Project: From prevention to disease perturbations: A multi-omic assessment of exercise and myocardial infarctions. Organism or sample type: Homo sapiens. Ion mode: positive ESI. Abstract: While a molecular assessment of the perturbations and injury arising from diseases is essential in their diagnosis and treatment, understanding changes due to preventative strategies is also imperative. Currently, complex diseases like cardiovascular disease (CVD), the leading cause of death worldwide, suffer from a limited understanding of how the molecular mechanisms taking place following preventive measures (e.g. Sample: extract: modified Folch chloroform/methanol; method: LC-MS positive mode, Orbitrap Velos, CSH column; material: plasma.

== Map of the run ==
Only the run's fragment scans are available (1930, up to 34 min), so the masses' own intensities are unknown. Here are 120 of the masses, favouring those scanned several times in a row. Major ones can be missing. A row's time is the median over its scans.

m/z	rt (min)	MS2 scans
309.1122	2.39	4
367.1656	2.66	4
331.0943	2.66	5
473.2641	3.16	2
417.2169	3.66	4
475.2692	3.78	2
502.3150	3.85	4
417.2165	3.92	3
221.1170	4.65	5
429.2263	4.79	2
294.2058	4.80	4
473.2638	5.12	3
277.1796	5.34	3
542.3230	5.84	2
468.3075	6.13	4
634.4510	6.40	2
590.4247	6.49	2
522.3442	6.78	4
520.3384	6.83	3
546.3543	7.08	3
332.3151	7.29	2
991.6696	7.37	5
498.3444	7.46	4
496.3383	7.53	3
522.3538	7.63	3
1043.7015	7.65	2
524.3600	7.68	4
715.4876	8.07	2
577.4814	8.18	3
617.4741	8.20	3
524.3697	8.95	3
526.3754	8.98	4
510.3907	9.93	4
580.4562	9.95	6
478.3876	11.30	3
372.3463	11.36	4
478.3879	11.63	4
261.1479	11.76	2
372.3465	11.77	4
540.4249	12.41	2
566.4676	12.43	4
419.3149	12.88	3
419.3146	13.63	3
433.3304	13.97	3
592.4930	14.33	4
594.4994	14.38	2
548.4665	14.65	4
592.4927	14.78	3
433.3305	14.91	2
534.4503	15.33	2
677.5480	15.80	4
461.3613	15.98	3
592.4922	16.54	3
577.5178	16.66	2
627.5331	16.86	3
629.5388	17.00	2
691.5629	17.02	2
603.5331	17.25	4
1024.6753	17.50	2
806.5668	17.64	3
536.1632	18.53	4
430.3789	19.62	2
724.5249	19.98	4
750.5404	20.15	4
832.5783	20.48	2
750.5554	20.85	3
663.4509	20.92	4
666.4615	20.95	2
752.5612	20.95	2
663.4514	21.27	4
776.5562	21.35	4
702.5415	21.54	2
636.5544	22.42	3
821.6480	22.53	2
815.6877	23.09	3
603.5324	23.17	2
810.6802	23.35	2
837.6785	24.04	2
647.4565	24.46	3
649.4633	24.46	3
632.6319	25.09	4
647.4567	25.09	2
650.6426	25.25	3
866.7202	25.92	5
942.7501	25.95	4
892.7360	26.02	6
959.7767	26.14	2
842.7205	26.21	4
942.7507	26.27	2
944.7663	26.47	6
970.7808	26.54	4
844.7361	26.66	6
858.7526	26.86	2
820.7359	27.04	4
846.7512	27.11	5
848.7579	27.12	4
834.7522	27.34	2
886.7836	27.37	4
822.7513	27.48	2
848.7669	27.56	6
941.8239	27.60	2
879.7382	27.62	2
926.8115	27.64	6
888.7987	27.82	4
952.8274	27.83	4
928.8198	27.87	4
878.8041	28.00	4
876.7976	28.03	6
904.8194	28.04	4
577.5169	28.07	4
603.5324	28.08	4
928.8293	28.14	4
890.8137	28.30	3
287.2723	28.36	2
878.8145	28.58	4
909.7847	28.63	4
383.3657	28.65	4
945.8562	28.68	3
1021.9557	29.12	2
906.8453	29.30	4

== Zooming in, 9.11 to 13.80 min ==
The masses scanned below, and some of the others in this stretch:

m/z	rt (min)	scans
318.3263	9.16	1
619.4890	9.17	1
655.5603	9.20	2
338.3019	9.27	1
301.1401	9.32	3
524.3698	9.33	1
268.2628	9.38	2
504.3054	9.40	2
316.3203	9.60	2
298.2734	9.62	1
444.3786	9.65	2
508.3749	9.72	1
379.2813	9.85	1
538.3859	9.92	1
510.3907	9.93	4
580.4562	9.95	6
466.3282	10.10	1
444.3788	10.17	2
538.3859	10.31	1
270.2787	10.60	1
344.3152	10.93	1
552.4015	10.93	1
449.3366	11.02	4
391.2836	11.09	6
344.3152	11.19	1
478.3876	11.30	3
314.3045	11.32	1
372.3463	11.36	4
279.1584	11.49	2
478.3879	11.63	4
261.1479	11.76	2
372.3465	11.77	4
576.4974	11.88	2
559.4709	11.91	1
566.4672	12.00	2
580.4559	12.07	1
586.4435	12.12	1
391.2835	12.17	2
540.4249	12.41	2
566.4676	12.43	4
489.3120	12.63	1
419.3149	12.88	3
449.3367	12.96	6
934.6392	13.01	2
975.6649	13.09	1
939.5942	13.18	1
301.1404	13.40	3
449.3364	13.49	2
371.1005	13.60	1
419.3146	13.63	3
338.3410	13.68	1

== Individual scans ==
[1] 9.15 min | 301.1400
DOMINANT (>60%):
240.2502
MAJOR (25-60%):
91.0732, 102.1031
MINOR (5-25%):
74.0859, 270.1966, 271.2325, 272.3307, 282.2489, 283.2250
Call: Ion formula probably C16H22NaO4+. A better scan would help confirm this. Much of the strong signal is not assigned to this ion.

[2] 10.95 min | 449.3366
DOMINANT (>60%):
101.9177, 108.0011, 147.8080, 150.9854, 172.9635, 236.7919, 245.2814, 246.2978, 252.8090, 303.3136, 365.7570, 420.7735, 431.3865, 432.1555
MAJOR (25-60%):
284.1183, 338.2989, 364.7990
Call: Ion formula probably C26H45N2O4+. A better scan would help confirm this.

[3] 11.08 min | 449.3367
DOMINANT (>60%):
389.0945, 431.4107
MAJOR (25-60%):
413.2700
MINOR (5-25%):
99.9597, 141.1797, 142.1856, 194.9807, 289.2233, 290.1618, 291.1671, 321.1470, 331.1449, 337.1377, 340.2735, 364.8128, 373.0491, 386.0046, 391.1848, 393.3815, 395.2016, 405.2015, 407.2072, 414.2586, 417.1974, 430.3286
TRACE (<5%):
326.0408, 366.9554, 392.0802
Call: Ion formula probably C26H45N2O4+. A better scan would help confirm this. Much of the strong signal is not assigned to this ion.

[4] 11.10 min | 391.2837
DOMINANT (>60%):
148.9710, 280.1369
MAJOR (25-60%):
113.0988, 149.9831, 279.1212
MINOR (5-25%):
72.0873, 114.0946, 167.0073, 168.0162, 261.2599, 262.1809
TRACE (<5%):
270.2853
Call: Ion formula C24H39O4+; adduct and structure open. A better scan would help confirm this. Much of the strong signal is not assigned to this ion.

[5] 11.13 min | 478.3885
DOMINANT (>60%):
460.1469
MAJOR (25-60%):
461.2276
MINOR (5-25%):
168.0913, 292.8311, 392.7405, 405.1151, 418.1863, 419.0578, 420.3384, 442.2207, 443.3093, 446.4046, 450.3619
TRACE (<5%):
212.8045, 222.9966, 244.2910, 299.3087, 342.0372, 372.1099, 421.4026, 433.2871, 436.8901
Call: Ion formula probably C29H52NO4+. A better scan would help confirm this. Much of the strong signal is not assigned to this ion.

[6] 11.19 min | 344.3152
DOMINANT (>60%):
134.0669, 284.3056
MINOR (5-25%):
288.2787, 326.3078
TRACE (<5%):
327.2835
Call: Ion formula C20H42NO3+; adduct and structure open. A better scan would help confirm this.

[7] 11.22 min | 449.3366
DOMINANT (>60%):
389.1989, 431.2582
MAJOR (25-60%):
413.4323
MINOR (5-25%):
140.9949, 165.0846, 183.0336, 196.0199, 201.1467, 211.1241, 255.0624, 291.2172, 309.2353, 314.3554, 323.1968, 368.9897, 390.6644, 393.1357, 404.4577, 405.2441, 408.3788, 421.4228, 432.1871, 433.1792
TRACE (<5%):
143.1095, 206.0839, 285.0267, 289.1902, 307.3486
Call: Ion formula probably C26H45N2O4+. A better scan would help confirm this. Much of the strong signal is not assigned to this ion.

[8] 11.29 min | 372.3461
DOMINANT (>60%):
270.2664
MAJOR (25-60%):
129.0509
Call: Ion formula probably C22H46NO3+. A better scan would help confirm this. Much of the strong signal is not assigned to this ion.

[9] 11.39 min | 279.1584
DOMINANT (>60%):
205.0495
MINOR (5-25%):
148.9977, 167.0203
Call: Ion formula probably C16H23O4+. Much of the strong signal is not assigned to this ion.

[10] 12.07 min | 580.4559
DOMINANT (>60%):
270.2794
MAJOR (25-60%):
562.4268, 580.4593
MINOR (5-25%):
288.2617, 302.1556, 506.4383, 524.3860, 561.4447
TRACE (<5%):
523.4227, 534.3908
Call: Ion formula probably C34H62NO6+. A better scan would help confirm this.
Fragment ions: 270.2794 C17H36NO+ | 580.4593 C34H62NO6+ precursor

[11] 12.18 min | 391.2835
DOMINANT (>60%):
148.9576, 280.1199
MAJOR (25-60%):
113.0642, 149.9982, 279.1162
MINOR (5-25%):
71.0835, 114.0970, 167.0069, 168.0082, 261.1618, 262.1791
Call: Ion formula C24H39O4+; adduct and structure open. A better scan would help confirm this. Much of the strong signal is not assigned to this ion.

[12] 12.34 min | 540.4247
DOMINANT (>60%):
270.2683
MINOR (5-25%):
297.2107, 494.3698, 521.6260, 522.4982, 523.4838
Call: Ion formula probably C31H58NO6+. A better scan would help confirm this. Much of the strong signal is not assigned to this ion.

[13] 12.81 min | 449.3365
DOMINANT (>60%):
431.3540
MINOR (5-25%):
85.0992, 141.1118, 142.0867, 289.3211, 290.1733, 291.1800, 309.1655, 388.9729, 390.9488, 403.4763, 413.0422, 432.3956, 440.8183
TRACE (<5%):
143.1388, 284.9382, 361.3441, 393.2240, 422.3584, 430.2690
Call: Ion formula probably C26H45N2O4+. A better scan would help confirm this. Much of the strong signal is not assigned to this ion.

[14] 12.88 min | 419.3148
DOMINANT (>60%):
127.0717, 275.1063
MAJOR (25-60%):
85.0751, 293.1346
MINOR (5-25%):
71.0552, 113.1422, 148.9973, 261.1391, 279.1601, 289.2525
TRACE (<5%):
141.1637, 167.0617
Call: Ion formula probably C26H43O4+. Much of the strong signal is not assigned to this ion.

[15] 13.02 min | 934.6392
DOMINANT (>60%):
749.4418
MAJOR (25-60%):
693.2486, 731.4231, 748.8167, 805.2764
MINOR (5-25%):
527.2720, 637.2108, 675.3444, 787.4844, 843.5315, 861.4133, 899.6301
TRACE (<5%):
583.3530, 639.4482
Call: Ion formula probably C56H88NO10+. A better scan would help confirm this. Much of the strong signal is not assigned to this ion.

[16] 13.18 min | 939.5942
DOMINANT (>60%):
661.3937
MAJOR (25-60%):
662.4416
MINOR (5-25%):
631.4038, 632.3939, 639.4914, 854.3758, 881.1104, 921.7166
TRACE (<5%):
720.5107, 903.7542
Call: [M+Na]+ of C56H84O10; best candidate, uncertain: CC(C)(C)c1cc(CCC(=O)OCC(CO)(COC(=O)CCc2cc(C(C)(C)C)c(O)c(C(C)(C)C)c2)COC(=O)CCc2cc(C(C)(C)C)c(O)c(C(C)(C)C)c2)cc(C(C)(C)C)c1O. Another ion of the same compound would help confirm this.

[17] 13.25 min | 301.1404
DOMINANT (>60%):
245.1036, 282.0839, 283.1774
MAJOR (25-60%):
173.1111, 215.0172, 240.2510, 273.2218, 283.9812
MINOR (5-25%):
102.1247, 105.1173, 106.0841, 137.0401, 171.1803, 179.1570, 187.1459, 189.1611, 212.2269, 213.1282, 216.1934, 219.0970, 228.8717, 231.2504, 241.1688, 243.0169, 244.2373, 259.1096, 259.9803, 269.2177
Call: Ion formula probably C16H22NaO4+. A better scan would help confirm this.

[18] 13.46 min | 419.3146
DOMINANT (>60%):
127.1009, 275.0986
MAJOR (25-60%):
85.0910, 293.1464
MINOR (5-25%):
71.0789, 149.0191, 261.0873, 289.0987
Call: Ion formula C26H43O4+; adduct and structure open. A better scan would help confirm this. Much of the strong signal is not assigned to this ion.

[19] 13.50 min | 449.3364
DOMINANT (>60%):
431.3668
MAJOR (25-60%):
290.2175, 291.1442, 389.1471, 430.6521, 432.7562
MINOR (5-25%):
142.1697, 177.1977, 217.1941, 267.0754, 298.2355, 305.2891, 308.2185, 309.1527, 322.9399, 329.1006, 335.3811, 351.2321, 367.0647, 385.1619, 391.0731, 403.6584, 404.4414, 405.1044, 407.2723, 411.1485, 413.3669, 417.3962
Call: Ion formula probably C26H45N2O4+. A better scan would help confirm this. Much of the strong signal is not assigned to this ion.

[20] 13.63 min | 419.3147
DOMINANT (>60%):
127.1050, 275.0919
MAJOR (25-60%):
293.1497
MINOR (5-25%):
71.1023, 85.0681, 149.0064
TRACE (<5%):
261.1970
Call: Ion formula probably C26H43O4+. A better scan would help confirm this. Much of the strong signal is not assigned to this ion.

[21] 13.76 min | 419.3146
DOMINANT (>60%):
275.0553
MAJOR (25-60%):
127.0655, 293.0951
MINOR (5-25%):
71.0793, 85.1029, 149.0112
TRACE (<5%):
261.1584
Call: Ion formula C26H43O4+; adduct and structure open. A better scan would help confirm this. Much of the strong signal is not assigned to this ion.

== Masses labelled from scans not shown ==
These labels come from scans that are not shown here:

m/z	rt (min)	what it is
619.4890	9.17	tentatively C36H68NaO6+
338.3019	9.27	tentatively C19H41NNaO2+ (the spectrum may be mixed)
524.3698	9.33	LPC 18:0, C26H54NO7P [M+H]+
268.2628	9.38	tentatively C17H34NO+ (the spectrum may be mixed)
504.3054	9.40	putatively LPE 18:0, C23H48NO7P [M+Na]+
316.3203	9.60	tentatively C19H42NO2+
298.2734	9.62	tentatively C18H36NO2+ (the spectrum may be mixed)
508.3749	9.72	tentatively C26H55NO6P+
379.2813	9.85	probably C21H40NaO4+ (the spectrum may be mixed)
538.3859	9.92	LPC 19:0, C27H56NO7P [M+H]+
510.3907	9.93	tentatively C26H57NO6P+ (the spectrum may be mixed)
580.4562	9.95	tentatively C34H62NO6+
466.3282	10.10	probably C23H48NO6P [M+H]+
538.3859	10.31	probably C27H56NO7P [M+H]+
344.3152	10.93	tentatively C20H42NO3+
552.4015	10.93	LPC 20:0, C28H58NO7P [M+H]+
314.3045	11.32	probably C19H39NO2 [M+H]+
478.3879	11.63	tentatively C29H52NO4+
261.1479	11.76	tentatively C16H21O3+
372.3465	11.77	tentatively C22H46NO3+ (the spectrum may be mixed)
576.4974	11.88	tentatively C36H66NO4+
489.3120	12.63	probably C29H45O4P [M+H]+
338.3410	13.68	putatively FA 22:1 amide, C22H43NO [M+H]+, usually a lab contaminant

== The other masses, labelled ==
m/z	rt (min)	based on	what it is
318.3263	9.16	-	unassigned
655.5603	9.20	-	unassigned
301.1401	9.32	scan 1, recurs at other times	tentatively C16H22NaO4+ (the spectrum may be mixed) (perhaps background, or a peak's tail)
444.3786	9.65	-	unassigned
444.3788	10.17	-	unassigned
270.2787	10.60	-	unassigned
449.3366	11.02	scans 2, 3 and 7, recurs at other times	tentatively C26H45N2O4+ (perhaps background, or a peak's tail)
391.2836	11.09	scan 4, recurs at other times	probably C24H39O4+ (the spectrum may be mixed) (perhaps background, or a peak's tail)
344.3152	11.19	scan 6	probably C20H42NO3+
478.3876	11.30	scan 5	tentatively C29H52NO4+ (the spectrum may be mixed)
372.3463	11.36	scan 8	tentatively C22H46NO3+ (the spectrum may be mixed)
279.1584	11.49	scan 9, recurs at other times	tentatively C16H23O4+ (the spectrum may be mixed) (perhaps background, or a peak's tail)
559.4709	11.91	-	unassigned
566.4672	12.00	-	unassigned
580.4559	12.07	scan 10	tentatively C34H62NO6+
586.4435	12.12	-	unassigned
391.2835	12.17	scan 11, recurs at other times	probably C24H39O4+ (the spectrum may be mixed) (perhaps background, or a peak's tail)
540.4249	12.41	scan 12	tentatively C31H58NO6+ (the spectrum may be mixed)
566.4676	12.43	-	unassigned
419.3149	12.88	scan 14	tentatively C26H43O4+ (the spectrum may be mixed)
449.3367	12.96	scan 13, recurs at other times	tentatively C26H45N2O4+ (the spectrum may be mixed) (perhaps background, or a peak's tail)
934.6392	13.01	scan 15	tentatively C56H88NO10+ (the spectrum may be mixed)
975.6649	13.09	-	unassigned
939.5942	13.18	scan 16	tentatively CC(C)(C)c1cc(CCC(=O)OCC(CO)(COC(=O)CCc2cc(C(C)(C)C)c(O)c(C(C)(C)C)c2)COC(=O)CCc2cc(C(C)(C)C)c(O)c(C(C)(C)C)c2)cc(C(C)(C)C)c1O, C56H84O10 [M+Na]+, usually a lab contaminant
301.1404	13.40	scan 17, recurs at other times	tentatively C16H22NaO4+ (perhaps background, or a peak's tail)
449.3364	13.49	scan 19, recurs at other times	tentatively C26H45N2O4+ (the spectrum may be mixed) (perhaps background, or a peak's tail)
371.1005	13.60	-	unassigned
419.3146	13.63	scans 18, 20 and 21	probably C26H43O4+ (the spectrum may be mixed)